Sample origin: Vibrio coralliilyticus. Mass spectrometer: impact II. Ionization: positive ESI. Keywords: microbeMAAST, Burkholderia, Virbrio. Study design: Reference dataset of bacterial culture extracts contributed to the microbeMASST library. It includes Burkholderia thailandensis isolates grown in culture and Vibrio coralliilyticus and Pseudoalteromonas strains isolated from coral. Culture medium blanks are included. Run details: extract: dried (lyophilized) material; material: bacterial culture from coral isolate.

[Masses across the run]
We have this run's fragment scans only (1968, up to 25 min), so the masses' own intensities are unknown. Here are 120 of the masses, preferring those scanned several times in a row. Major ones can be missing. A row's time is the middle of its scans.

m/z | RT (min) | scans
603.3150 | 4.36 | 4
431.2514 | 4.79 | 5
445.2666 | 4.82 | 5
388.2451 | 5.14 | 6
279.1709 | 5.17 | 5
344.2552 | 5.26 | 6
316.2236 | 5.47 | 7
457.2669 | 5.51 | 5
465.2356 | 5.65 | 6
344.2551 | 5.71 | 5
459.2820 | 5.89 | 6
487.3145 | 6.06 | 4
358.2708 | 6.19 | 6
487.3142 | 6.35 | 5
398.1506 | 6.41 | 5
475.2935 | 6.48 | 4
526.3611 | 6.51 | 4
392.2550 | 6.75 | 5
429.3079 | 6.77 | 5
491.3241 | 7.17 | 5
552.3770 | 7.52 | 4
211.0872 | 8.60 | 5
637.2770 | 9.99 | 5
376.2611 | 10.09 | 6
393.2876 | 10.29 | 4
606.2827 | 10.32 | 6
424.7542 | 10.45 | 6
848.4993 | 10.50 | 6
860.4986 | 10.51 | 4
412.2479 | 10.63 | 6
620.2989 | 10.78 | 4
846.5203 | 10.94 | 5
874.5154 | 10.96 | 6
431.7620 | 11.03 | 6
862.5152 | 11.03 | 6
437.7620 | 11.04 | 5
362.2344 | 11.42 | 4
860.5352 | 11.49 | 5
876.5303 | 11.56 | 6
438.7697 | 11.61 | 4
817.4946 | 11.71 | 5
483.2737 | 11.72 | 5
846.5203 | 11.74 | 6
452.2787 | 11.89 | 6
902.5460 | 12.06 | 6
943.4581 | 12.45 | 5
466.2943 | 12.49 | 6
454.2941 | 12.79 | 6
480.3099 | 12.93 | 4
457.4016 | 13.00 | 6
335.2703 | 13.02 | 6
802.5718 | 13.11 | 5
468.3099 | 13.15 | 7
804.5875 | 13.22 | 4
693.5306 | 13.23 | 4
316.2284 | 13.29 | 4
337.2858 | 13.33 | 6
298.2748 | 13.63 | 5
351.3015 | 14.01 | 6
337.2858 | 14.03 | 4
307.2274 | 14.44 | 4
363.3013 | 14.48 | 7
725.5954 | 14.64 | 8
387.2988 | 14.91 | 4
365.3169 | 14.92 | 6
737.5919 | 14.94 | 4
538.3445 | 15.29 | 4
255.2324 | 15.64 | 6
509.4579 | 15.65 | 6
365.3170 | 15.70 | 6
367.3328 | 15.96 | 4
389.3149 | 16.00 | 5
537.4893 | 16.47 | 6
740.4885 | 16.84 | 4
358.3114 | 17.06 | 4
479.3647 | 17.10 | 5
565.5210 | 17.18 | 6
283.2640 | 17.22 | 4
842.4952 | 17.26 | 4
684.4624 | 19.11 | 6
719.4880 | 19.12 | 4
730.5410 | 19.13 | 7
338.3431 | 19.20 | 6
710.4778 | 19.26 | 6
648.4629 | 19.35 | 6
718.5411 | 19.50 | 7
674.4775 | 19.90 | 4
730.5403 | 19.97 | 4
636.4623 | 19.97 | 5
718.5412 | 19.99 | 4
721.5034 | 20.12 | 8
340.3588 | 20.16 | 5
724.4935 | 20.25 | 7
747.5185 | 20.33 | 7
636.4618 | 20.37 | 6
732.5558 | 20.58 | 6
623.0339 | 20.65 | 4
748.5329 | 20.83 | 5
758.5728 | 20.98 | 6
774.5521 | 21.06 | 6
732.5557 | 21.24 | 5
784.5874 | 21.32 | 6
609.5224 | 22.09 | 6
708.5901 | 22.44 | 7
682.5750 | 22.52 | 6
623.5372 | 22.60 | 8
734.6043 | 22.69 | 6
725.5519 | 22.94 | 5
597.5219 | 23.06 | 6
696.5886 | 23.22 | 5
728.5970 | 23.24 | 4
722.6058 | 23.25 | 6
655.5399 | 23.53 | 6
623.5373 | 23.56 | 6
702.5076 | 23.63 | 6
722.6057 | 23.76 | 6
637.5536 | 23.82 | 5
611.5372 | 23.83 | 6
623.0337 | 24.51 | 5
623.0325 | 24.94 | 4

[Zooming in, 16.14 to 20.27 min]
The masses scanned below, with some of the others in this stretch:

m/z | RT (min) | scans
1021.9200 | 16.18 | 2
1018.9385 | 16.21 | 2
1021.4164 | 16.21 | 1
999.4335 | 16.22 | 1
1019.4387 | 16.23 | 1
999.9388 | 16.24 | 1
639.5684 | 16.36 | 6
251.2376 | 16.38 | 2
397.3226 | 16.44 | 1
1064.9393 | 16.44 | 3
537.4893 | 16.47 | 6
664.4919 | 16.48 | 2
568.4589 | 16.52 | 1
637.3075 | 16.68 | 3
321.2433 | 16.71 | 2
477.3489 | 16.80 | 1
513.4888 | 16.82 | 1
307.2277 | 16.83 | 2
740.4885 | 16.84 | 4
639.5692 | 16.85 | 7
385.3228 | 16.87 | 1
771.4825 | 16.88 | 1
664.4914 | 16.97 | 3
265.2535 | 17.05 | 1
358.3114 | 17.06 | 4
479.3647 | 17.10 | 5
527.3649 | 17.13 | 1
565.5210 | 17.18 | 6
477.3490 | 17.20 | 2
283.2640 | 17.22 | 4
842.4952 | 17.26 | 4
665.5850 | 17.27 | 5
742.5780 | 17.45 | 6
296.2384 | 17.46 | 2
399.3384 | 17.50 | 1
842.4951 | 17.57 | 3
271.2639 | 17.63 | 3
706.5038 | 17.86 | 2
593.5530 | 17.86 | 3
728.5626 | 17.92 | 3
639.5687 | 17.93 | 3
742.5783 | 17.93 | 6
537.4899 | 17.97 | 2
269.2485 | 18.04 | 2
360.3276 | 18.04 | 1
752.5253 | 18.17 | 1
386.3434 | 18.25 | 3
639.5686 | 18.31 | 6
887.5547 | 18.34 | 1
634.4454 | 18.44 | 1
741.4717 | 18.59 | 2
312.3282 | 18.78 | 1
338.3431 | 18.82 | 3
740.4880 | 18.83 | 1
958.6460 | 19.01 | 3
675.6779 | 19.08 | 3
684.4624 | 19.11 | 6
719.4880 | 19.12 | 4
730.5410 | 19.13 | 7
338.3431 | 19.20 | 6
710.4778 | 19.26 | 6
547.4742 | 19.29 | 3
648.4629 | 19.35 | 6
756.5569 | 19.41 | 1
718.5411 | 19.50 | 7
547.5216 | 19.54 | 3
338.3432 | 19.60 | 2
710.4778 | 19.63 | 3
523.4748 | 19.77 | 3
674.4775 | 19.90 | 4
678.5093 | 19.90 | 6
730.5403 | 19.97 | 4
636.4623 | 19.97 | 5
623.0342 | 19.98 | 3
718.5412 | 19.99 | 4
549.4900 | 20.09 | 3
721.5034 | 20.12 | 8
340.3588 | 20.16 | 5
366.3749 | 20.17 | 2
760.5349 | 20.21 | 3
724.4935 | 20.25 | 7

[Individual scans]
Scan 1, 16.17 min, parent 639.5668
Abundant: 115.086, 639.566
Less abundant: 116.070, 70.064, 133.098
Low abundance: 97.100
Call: C38H75N2O5+; most likely C38H74N2O5 as [M+H]+. No structure assigned. Likely class: Carboxylic acids and derivatives.
Candidates for C38H74N2O5 [M+H]+, with the chance of each:
  CCCCCCCCCCCCCCCCC(=O)OC(CCCCCCCCCCCCC)CC(=O)NC(CCCN)C(=O)O (in silico) (0.08)
  CCCCCCCCCCCCCCCCC(=O)OC(CCCCCCCC)CCCCCCC(=O)NC(CCCN)C(=O)O (0.03)
  CC(C)CCCCCCCCCCCCCC(=O)OC(CCCCCCCCCCC(C)C)CC(=O)NC(CCCN)C(=O)O (in silico) (0.03)
  not listed (0.86)
Assigned peaks:
  639.566: C38H75N2O5+ (precursor)
  133.098: C5H13N2O2+
  116.070: C5H10NO2+
  115.086: C5H11N2O+
  70.064: C4H8N+

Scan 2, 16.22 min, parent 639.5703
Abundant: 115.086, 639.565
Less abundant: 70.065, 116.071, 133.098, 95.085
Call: C38H75N2O5+; most likely C38H74N2O5 as [M+H]+. No structure assigned. Likely class: Carboxylic acids and derivatives.
Candidates for C38H74N2O5 [M+H]+, with the chance of each:
  CCCCCCCCCCCCCCCCC(=O)OC(CCCCCCCCCCCCC)CC(=O)NC(CCCN)C(=O)O (in silico) (0.08)
  CCCCCCCCCCCCCCCCC(=O)OC(CCCCCCCC)CCCCCCC(=O)NC(CCCN)C(=O)O (0.03)
  CC(C)CCCCCCCCCCCCCC(=O)OC(CCCCCCCCCCC(C)C)CC(=O)NC(CCCN)C(=O)O (in silico) (0.03)
  not listed (0.86)
Assigned peaks:
  639.565: C38H75N2O5+ (precursor)
  133.098: C5H13N2O2+
  116.071: C5H10NO2+
  115.086: C5H11N2O+
  95.085: C7H11+
  70.065: C4H8N+

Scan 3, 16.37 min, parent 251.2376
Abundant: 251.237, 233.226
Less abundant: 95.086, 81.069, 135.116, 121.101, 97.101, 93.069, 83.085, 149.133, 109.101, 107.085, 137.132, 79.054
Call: Ion formula C17H31O+; adduct and structure open.
Assigned peaks:
  251.237: C17H31O+ (precursor)
  233.226: C17H29+ (loss of H2O)
  149.133: C11H17+ (loss of C6H14O)
  137.132: C10H17+ (loss of C7H14O)
  135.116: C10H15+ (loss of C7H16O)
  121.101: C9H13+ (loss of C8H18O)
  109.101: C8H13+ (loss of C9H18O)
  107.085: C8H11+ (loss of C9H20O)
  97.101: C7H13+ (loss of C10H18O)
  95.086: C7H11+ (loss of C10H20O)
  93.069: C7H9+ (loss of C10H22O)
  83.085: C6H11+ (loss of C11H20O)
  81.069: C6H9+ (loss of C11H22O)
  79.054: C6H7+ (loss of C11H24O)

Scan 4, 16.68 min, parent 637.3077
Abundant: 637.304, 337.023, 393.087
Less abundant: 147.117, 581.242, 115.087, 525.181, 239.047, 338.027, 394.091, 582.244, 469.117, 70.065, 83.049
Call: Tentative composition C33H51O8P2+.
Candidates for C33H50O8P2 [M+H]+, with the chance of each:
  CC(C)(C)c1ccc(OP2(=O)OCC3(CO2)COP(=O)(Oc2ccc(C(C)(C)C)cc2C(C)(C)C)OC3)c(C(C)(C)C)c1 (0.27)
  not listed (0.73)
Assigned peaks:
  637.304: C33H51O8P2+ (precursor)
  581.242: C29H43O8P2+ (loss of C4H8)
  525.181: C25H35O8P2+ (loss of C8H16)
  469.117: C21H27O8P2+ (loss of C12H24)
  393.087: C15H23O8P2+
  337.023: C11H15O8P2+
  239.047: C11H12O4P+
  147.117: C11H15+
  83.049: C5H7O+

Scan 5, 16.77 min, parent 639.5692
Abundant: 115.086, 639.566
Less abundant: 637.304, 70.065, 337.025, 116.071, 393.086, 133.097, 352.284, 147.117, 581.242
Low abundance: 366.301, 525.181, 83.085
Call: C38H75N2O5+; most likely C38H74N2O5 as [M+H]+. No structure assigned.
Candidates for C38H74N2O5 [M+H]+, with the chance of each:
  CCCCCCCCCCCCCCCC(=O)OC(CCCCCCCCCCCCCC)CC(=O)NC(CCCN)C(=O)O (0.04)
  5-amino-2-(9-undecanoyloxydocosanoylamino)pentanoic acid, CCCCCCCCCCCCCC(CCCCCCCC(=O)NC(CCCN)C(=O)O)OC(=O)CCCCCCCCCC (0.04)
  5-amino-2-(9-dodecanoyloxyhenicosanoylamino)pentanoic acid, CCCCCCCCCCCCC(CCCCCCCC(=O)NC(CCCN)C(=O)O)OC(=O)CCCCCCCCCCC (0.03)
  not listed (0.89)
Assigned peaks:
  639.566: C38H75N2O5+ (precursor)
  366.301: C22H40NO3+
  352.284: C21H38NO3+
  147.117: C11H15+
  133.097: C5H13N2O2+
  116.071: C5H10NO2+
  115.086: C5H11N2O+
  83.085: C6H11+
  70.065: C4H8N+

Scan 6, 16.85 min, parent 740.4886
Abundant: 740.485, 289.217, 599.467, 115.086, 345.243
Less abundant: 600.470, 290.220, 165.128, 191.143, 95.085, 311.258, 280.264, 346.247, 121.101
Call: Tentative composition C40H71NO9P+.
Assigned peaks:
  740.485: C40H71NO9P+ (precursor)
  599.467: C38H63O5+ (loss of C2H8NO4P)
  345.243: C22H33O3+
  311.258: C19H35O3+
  289.217: C19H29O2+
  280.264: C18H34NO+
  191.143: C13H19O+
  165.128: C11H17O+
  121.101: C9H13+
  95.085: C7H11+

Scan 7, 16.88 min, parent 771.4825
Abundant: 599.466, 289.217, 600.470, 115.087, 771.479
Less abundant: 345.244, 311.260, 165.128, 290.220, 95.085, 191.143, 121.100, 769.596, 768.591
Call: By mass alone: 165.128 C11H17O+, 121.100 C9H13+, 115.087 C5H11N2O+, 95.085 C7H11+. No formula scored well. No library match.

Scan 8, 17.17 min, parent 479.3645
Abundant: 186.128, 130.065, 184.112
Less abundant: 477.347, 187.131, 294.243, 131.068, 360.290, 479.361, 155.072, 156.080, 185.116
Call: Ranked ion formulas (unconfirmed): C31H47N2O2+ 0.77. If right, neutral C31H46N2O2, [M+H]+. Under C31H47N2O2+: assigned ions: 360.290 C23H38NO2+, 294.243 C18H32NO2+, 186.128 C13H16N+, 184.112 C13H14N+, 156.080 C11H10N+, 130.065 C9H8N+. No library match.

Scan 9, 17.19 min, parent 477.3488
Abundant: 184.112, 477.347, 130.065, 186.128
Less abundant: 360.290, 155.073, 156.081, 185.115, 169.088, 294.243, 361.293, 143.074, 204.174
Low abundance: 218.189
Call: Tentative composition C31H45N2O2+.
Assigned peaks:
  477.347: C31H45N2O2+ (precursor)
  360.290: C23H38NO2+ (loss of C8H7N)
  294.243: C18H32NO2+ (loss of C13H13N)
  218.189: C15H24N+
  204.174: C14H22N+
  186.128: C13H16N+
  184.112: C13H14N+
  169.088: C12H11N+•
  156.081: C11H10N+
  155.073: C11H9N+•
  130.065: C9H8N+

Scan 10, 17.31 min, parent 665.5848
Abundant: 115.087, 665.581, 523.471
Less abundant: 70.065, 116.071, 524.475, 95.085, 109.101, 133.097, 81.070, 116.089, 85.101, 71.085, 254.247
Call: C40H77N2O5+; most likely C40H76N2O5 as [M+H]+. No structure assigned.
Candidates for C40H76N2O5 [M+H]+, with the chance of each:
  CCCCCCCCC=CC(CCCCCCC(=O)NC(CCCN)C(=O)O)OC(=O)CCCCCCCCCCCCCCCC (0.16)
  CCCCCCCCCCCCCC(CC(=O)NC(CCCN)C(=O)O)OC(=O)CCCCCCCCCC1CC1CCCCCC (0.09)
  CCCCCCCCC=CCCCC(CCCCCCCC(=O)NC(CCCN)C(=O)O)OC(=O)CCCCCCCCCCCC (0.03)
  not listed (0.72)
Assigned peaks:
  665.581: C40H77N2O5+ (precursor)
  523.471: C33H63O4+ (loss of C7H14N2O)
  254.247: C16H32NO+
  133.097: C5H13N2O2+
  116.071: C5H10NO2+
  115.087: C5H11N2O+
  109.101: C8H13+
  95.085: C7H11+
  85.101: C6H13+
  81.070: C6H9+
  71.085: C5H11+
  70.065: C4H8N+

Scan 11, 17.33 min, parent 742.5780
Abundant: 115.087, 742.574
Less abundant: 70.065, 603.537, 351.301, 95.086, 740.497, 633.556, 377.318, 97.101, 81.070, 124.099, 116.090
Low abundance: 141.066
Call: By mass alone: 115.087 C5H11N2O+, 97.101 C7H13+, 95.086 C7H11+, 81.070 C6H9+, 70.065 C4H8N+. No formula scored well. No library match.

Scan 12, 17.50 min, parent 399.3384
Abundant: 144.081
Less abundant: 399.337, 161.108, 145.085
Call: Tentatively N-Palmitoyltryptamine, CCCCCCCCCCCCCCCC(=O)NCCc1c[nH]c2ccccc12 or a related isomer (C26H42N2O, [M+H]+). Likely class: Indoles and derivatives.
Assigned peaks:
  399.337: C26H43N2O+ (precursor)
  161.108: C10H13N2+
  144.081: C10H10N+

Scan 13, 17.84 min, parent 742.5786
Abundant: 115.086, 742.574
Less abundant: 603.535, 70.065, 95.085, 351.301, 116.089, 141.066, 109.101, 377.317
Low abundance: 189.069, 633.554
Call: By mass alone: 141.066 C6H9N2O2+, 115.086 C5H11N2O+, 109.101 C8H13+, 95.085 C7H11+, 70.065 C4H8N+. No formula scored well. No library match.

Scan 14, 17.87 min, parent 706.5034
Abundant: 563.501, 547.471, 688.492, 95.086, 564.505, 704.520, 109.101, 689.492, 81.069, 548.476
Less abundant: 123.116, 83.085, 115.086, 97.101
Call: Neutral losses: H2O to 688.492. By mass alone: 123.116 C9H15+, 115.086 C5H11N2O+, 109.101 C8H13+, 97.101 C7H13+, 95.086 C7H11+, 83.085 C6H11+, 81.069 C6H9+. No formula scored well. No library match.

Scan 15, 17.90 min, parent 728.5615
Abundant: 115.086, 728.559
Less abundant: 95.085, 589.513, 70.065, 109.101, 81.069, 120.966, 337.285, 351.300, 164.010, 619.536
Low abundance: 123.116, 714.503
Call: By mass alone: 115.086 C5H11N2O+, 109.101 C8H13+, 95.085 C7H11+, 81.069 C6H9+, 70.065 C4H8N+. No formula scored well. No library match.

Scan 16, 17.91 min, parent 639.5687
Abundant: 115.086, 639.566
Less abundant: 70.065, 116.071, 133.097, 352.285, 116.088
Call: C38H75N2O5+; most likely C38H74N2O5 as [M+H]+. No structure assigned.
Candidates for C38H74N2O5 [M+H]+, with the chance of each:
  CCCCCCCCCCCCCCCCC(=O)OC(CCCCCCCCCCCCC)CC(=O)NC(CCCN)C(=O)O (in silico) (0.08)
  CCCCCCCCCCCCCCCCC(=O)OC(CCCCCCCC)CCCCCCC(=O)NC(CCCN)C(=O)O (0.03)
  CC(C)CCCCCCCCCCCCCC(=O)OC(CCCCCCCCCCC(C)C)CC(=O)NC(CCCN)C(=O)O (in silico) (0.03)
  not listed (0.86)
Assigned peaks:
  639.566: C38H75N2O5+ (precursor)
  352.285: C21H38NO3+
  133.097: C5H13N2O2+
  116.071: C5H10NO2+
  115.086: C5H11N2O+
  70.065: C4H8N+

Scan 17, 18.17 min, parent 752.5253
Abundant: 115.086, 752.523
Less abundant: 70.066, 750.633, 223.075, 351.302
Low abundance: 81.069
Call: By mass alone: 115.086 C5H11N2O+, 70.066 C4H8N+. No formula scored well. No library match.

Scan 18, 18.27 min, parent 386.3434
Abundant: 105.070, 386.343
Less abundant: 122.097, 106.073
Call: A weak lead: FA 18:1 amide of phenethylamine, C26H43NO, [M+H]+.
Assigned peaks:
  386.343: C26H44NO+ (precursor)
  122.097: C8H12N+
  105.070: C8H9+

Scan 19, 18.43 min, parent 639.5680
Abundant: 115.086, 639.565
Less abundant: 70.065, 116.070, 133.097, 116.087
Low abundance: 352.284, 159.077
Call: C38H75N2O5+; most likely C38H74N2O5 as [M+H]+. No structure assigned.
Candidates for C38H74N2O5 [M+H]+, with the chance of each:
  CCCCCCCCCCCCCCCCC(=O)OC(CCCCCCCCCCCCC)CC(=O)NC(CCCN)C(=O)O (in silico) (0.08)
  CCCCCCCCCCCCCCCCC(=O)OC(CCCCCCCC)CCCCCCC(=O)NC(CCCN)C(=O)O (0.03)
  CC(C)CCCCCCCCCCCCCC(=O)OC(CCCCCCCCCCC(C)C)CC(=O)NC(CCCN)C(=O)O (in silico) (0.03)
  not listed (0.86)
Assigned peaks:
  639.565: C38H75N2O5+ (precursor)
  352.284: C21H38NO3+
  159.077: C6H11N2O3+
  133.097: C5H13N2O2+
  116.070: C5H10NO2+
  115.086: C5H11N2O+
  70.065: C4H8N+

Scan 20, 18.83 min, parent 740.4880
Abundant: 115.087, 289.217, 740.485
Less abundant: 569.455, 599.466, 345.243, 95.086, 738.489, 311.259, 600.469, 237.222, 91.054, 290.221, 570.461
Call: Tentative composition C40H71NO9P+.
Assigned peaks:
  740.485: C40H71NO9P+ (precursor)
  599.466: C38H63O5+ (loss of C2H8NO4P)
  345.243: C22H33O3+
  311.259: C19H35O3+
  289.217: C19H29O2+
  237.222: C16H29O+
  95.086: C7H11+
  91.054: C7H7+

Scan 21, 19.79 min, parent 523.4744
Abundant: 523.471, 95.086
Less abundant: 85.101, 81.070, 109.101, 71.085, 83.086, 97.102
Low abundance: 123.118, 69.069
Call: Tentative composition C33H63O4+.
Assigned peaks:
  523.471: C33H63O4+ (precursor)
  109.101: C8H13+
  97.102: C7H13+
  95.086: C7H11+
  85.101: C6H13+
  83.086: C6H11+
  81.070: C6H9+
  71.085: C5H11+
  69.069: C5H9+

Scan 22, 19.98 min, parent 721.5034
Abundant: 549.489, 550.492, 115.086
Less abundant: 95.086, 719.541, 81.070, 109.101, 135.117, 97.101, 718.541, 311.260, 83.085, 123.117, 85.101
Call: C38H74O10P+; most likely C38H73O10P as [M+H]+. No structure assigned.
Assigned peaks:
  549.489: C35H65O4+ (loss of C3H9O6P)
  135.117: C10H15+
  123.117: C9H15+
  109.101: C8H13+
  97.101: C7H13+
  95.086: C7H11+
  85.101: C6H13+
  83.085: C6H11+
  81.070: C6H9+

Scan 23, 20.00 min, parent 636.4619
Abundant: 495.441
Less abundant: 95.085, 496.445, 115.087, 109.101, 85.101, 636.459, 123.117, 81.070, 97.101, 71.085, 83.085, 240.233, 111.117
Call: PE 28:0, C33H66NO8P, [M+H]+; phosphatidylethanolamine by its class-specific fragments.
Assigned peaks:
  636.459: C33H67NO8P+ (precursor)
  495.441: C31H59O4+ (loss of C2H8NO4P)
  240.233: C15H30NO+
  123.117: C9H15+
  111.117: C8H15+
  109.101: C8H13+
  97.101: C7H13+
  95.085: C7H11+
  85.101: C6H13+
  83.085: C6H11+
  81.070: C6H9+
  71.085: C5H11+

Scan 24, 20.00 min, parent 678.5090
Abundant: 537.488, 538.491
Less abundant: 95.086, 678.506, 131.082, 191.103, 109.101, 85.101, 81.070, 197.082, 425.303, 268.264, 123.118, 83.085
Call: [M+H]+ of PE 31:0, C36H72NO8P (rule-based lipid annotation).
Assigned peaks:
  678.506: C36H73NO8P+ (precursor)
  537.488: C34H65O4+ (loss of C2H8NO4P)
  425.303: C21H46O6P+
  268.264: C17H34NO+
  109.101: C8H13+
  95.086: C7H11+
  85.101: C6H13+
  83.085: C6H11+
  81.070: C6H9+

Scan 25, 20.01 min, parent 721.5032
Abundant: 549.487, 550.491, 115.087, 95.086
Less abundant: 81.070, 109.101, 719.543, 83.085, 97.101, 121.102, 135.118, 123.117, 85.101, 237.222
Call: C38H74O10P+; most likely C38H73O10P as [M+H]+. No structure assigned. Likely class: Glycerophospholipids.
Assigned peaks:
  549.487: C35H65O4+ (loss of C3H9O6P)
  237.222: C16H29O+
  135.118: C10H15+
  123.117: C9H15+
  121.102: C9H13+
  109.101: C8H13+
  97.101: C7H13+
  95.086: C7H11+
  85.101: C6H13+
  83.085: C6H11+
  81.070: C6H9+

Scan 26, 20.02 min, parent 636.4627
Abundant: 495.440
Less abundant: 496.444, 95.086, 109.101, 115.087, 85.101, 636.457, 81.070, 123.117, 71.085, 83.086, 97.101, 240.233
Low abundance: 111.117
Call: [M+H]+ of PE 28:0, C33H66NO8P (rule-based lipid annotation).
Assigned peaks:
  636.457: C33H67NO8P+ (precursor)
  495.440: C31H59O4+ (loss of C2H8NO4P)
  240.233: C15H30NO+
  123.117: C9H15+
  111.117: C8H15+
  109.101: C8H13+
  97.101: C7H13+
  95.086: C7H11+
  85.101: C6H13+
  83.086: C6H11+
  81.070: C6H9+
  71.085: C5H11+

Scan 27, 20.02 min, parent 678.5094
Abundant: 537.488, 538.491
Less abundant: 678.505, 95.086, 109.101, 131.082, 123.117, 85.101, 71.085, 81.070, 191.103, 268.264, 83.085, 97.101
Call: Level 3: PE 31:0 | C36H72NO8P | [M+H]+.
Assigned peaks:
  678.505: C36H73NO8P+ (precursor)
  537.488: C34H65O4+ (loss of C2H8NO4P)
  268.264: C17H34NO+
  123.117: C9H15+
  109.101: C8H13+
  97.101: C7H13+
  95.086: C7H11+
  85.101: C6H13+
  83.085: C6H11+
  81.070: C6H9+
  71.085: C5H11+

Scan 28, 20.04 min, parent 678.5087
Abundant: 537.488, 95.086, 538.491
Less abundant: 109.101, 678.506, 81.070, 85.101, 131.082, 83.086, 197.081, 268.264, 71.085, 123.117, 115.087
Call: [M+H]+ of PE 31:0, C36H72NO8P (rule-based lipid annotation).
Assigned peaks:
  678.506: C36H73NO8P+ (precursor)
  537.488: C34H65O4+ (loss of C2H8NO4P)
  268.264: C17H34NO+
  197.081: C10H13O4+
  123.117: C9H15+
  109.101: C8H13+
  95.086: C7H11+
  85.101: C6H13+
  83.086: C6H11+
  81.070: C6H9+
  71.085: C5H11+

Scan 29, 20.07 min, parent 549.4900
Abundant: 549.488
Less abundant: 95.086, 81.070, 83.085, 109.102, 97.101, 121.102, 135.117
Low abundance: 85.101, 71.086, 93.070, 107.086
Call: Ion formula C35H65O4+; adduct and structure open. Likely class: Glycerolipids.
Assigned peaks:
  549.488: C35H65O4+ (precursor)
  135.117: C10H15+
  121.102: C9H13+
  109.102: C8H13+
  107.086: C8H11+
  97.101: C7H13+
  95.086: C7H11+
  93.070: C7H9+
  85.101: C6H13+
  83.085: C6H11+
  81.070: C6H9+
  71.086: C5H11+

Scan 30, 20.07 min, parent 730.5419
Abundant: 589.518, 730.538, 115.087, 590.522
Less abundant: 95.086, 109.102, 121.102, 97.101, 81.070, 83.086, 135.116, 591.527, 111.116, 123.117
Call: Lipid: PE 35:2 (C40H76NO8P, [M+H]+).
Assigned peaks:
  730.538: C40H77NO8P+ (precursor)
  589.518: C38H69O4+ (loss of C2H8NO4P)
  135.116: C10H15+
  123.117: C9H15+
  121.102: C9H13+
  111.116: C8H15+
  109.102: C8H13+
  97.101: C7H13+
  95.086: C7H11+
  83.086: C6H11+
  81.070: C6H9+

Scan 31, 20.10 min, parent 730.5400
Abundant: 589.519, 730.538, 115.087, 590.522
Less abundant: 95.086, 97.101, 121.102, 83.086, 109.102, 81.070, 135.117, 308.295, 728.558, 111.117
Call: Lipid: PE 35:2 (C40H76NO8P, [M+H]+). Only the total of carbons and double bonds is known.
Assigned peaks:
  730.538: C40H77NO8P+ (precursor)
  589.519: C38H69O4+ (loss of C2H8NO4P)
  308.295: C20H38NO+
  135.117: C10H15+
  121.102: C9H13+
  111.117: C8H15+
  109.102: C8H13+
  97.101: C7H13+
  95.086: C7H11+
  83.086: C6H11+
  81.070: C6H9+

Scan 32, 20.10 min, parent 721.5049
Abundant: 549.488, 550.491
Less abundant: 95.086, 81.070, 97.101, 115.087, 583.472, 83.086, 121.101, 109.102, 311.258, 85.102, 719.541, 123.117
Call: C38H74O10P+; most likely C38H73O10P as [M+H]+. No structure assigned.
Assigned peaks:
  583.472: C31H68O7P+ (loss of C7H6O3)
  549.488: C35H65O4+ (loss of C3H9O6P)
  311.258: C19H35O3+
  123.117: C9H15+
  121.101: C9H13+
  109.102: C8H13+
  97.101: C7H13+
  95.086: C7H11+
  85.102: C6H13+
  83.086: C6H11+
  81.070: C6H9+

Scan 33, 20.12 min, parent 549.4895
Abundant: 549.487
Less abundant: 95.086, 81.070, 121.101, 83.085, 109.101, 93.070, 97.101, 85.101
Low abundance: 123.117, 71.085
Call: Ion formula C35H65O4+; adduct and structure open.
Assigned peaks:
  549.487: C35H65O4+ (precursor)
  123.117: C9H15+
  121.101: C9H13+
  109.101: C8H13+
  97.101: C7H13+
  95.086: C7H11+
  93.070: C7H9+
  85.101: C6H13+
  83.085: C6H11+
  81.070: C6H9+
  71.085: C5H11+

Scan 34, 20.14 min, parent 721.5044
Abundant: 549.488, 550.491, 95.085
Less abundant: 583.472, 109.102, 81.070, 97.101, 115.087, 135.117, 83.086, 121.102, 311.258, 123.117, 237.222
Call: C38H74O10P+; most likely C38H73O10P as [M+H]+. No structure assigned. Likely class: Glycerophospholipids.
Assigned peaks:
  583.472: C31H68O7P+ (loss of C7H6O3)
  549.488: C35H65O4+ (loss of C3H9O6P)
  311.258: C19H35O3+
  237.222: C16H29O+
  135.117: C10H15+
  123.117: C9H15+
  121.102: C9H13+
  109.102: C8H13+
  97.101: C7H13+
  95.085: C7H11+
  83.086: C6H11+
  81.070: C6H9+

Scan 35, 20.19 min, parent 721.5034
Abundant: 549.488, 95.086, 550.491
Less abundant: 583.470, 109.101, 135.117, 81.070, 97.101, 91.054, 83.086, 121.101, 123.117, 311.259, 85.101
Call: C38H74O10P+; most likely C38H73O10P as [M+H]+. No structure assigned.
Assigned peaks:
  583.470: C31H68O7P+ (loss of C7H6O3)
  549.488: C35H65O4+ (loss of C3H9O6P)
  135.117: C10H15+
  123.117: C9H15+
  121.101: C9H13+
  109.101: C8H13+
  97.101: C7H13+
  95.086: C7H11+
  91.054: C7H7+
  85.101: C6H13+
  83.086: C6H11+
  81.070: C6H9+

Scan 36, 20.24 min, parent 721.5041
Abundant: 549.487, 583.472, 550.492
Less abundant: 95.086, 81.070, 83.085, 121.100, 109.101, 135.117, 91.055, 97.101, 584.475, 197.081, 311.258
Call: C38H74O10P+; most likely C38H73O10P as [M+H]+. No structure assigned.
Assigned peaks:
  549.487: C35H65O4+ (loss of C3H9O6P)
  311.258: C19H35O3+
  197.081: C10H13O4+
  135.117: C10H15+
  121.100: C9H13+
  109.101: C8H13+
  97.101: C7H13+
  95.086: C7H11+
  91.055: C7H7+
  83.085: C6H11+
  81.070: C6H9+

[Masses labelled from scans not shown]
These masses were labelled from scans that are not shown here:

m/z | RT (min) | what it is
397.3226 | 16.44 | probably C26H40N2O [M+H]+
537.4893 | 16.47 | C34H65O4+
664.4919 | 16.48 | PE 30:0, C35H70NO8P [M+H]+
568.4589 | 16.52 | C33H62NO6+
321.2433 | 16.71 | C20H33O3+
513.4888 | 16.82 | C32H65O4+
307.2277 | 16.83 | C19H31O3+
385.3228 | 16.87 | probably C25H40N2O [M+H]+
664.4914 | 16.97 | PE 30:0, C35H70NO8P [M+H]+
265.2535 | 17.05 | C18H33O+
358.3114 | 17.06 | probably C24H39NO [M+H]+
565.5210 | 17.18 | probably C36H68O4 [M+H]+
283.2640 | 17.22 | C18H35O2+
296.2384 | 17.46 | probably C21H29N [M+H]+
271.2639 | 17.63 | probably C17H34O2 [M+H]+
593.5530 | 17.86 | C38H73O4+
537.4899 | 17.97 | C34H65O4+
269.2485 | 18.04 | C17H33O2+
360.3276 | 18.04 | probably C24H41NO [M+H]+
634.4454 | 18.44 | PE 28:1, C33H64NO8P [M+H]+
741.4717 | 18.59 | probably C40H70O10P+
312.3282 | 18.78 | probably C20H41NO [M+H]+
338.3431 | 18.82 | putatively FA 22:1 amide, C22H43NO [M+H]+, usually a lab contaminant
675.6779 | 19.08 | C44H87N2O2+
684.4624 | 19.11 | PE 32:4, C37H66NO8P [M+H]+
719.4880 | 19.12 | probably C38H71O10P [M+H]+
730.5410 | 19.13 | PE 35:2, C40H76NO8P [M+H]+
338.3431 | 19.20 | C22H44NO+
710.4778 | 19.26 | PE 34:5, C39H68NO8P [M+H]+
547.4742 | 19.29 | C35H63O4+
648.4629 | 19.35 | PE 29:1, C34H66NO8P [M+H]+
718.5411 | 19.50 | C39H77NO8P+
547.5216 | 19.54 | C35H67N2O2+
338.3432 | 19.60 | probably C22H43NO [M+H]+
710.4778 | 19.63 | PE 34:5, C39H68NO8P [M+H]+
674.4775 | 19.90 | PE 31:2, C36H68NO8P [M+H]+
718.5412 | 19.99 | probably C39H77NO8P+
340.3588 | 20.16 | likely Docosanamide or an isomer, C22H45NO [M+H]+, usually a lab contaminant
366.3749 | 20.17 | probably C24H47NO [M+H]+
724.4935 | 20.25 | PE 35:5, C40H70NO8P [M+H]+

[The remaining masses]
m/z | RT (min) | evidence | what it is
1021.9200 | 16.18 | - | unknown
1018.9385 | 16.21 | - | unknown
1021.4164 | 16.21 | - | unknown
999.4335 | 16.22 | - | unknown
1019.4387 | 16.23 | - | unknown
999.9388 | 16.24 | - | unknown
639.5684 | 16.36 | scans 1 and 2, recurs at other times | probably C38H74N2O5 [M+H]+ (perhaps background, or a peak's tail)
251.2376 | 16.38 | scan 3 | C17H31O+
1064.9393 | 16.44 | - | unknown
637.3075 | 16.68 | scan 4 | tentatively C33H51O8P2+
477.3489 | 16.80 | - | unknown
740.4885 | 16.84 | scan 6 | tentatively C40H71NO9P+
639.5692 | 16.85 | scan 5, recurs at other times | probably C38H74N2O5 [M+H]+ (perhaps background, or a peak's tail)
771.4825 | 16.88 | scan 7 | unknown
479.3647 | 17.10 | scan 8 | unknown
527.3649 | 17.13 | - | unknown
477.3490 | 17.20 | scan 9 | tentatively C31H45N2O2+
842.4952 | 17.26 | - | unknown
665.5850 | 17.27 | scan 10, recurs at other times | probably C40H76N2O5 [M+H]+ (perhaps background, or a peak's tail)
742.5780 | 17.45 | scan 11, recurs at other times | unknown (perhaps background, or a peak's tail)
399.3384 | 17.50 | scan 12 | tentatively N-Palmitoyltryptamine or an isomer, C26H42N2O [M+H]+
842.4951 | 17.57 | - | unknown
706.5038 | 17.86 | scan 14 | unknown
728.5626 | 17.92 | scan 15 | unknown
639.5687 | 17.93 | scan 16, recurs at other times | probably C38H74N2O5 [M+H]+ (perhaps background, or a peak's tail)
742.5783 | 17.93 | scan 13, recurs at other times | unknown (perhaps background, or a peak's tail)
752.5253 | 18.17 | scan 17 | unknown
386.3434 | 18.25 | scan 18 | tentatively FA 18:1 amide of phenethylamine, C26H43NO [M+H]+
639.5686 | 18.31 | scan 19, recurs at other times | probably C38H74N2O5 [M+H]+ (perhaps background, or a peak's tail)
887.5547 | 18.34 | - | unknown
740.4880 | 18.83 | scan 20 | tentatively C40H71NO9P+
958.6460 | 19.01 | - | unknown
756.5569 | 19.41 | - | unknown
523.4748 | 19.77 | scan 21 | tentatively C33H63O4+
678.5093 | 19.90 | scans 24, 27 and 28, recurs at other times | PE 31:0, C36H72NO8P [M+H]+ (perhaps background, or a peak's tail)
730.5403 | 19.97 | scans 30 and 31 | PE 35:2, C40H76NO8P [M+H]+
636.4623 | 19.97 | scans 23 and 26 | PE 28:0, C33H66NO8P [M+H]+
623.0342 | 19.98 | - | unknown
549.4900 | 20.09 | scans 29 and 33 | C35H65O4+
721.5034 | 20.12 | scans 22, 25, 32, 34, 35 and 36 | probably C38H73O10P [M+H]+
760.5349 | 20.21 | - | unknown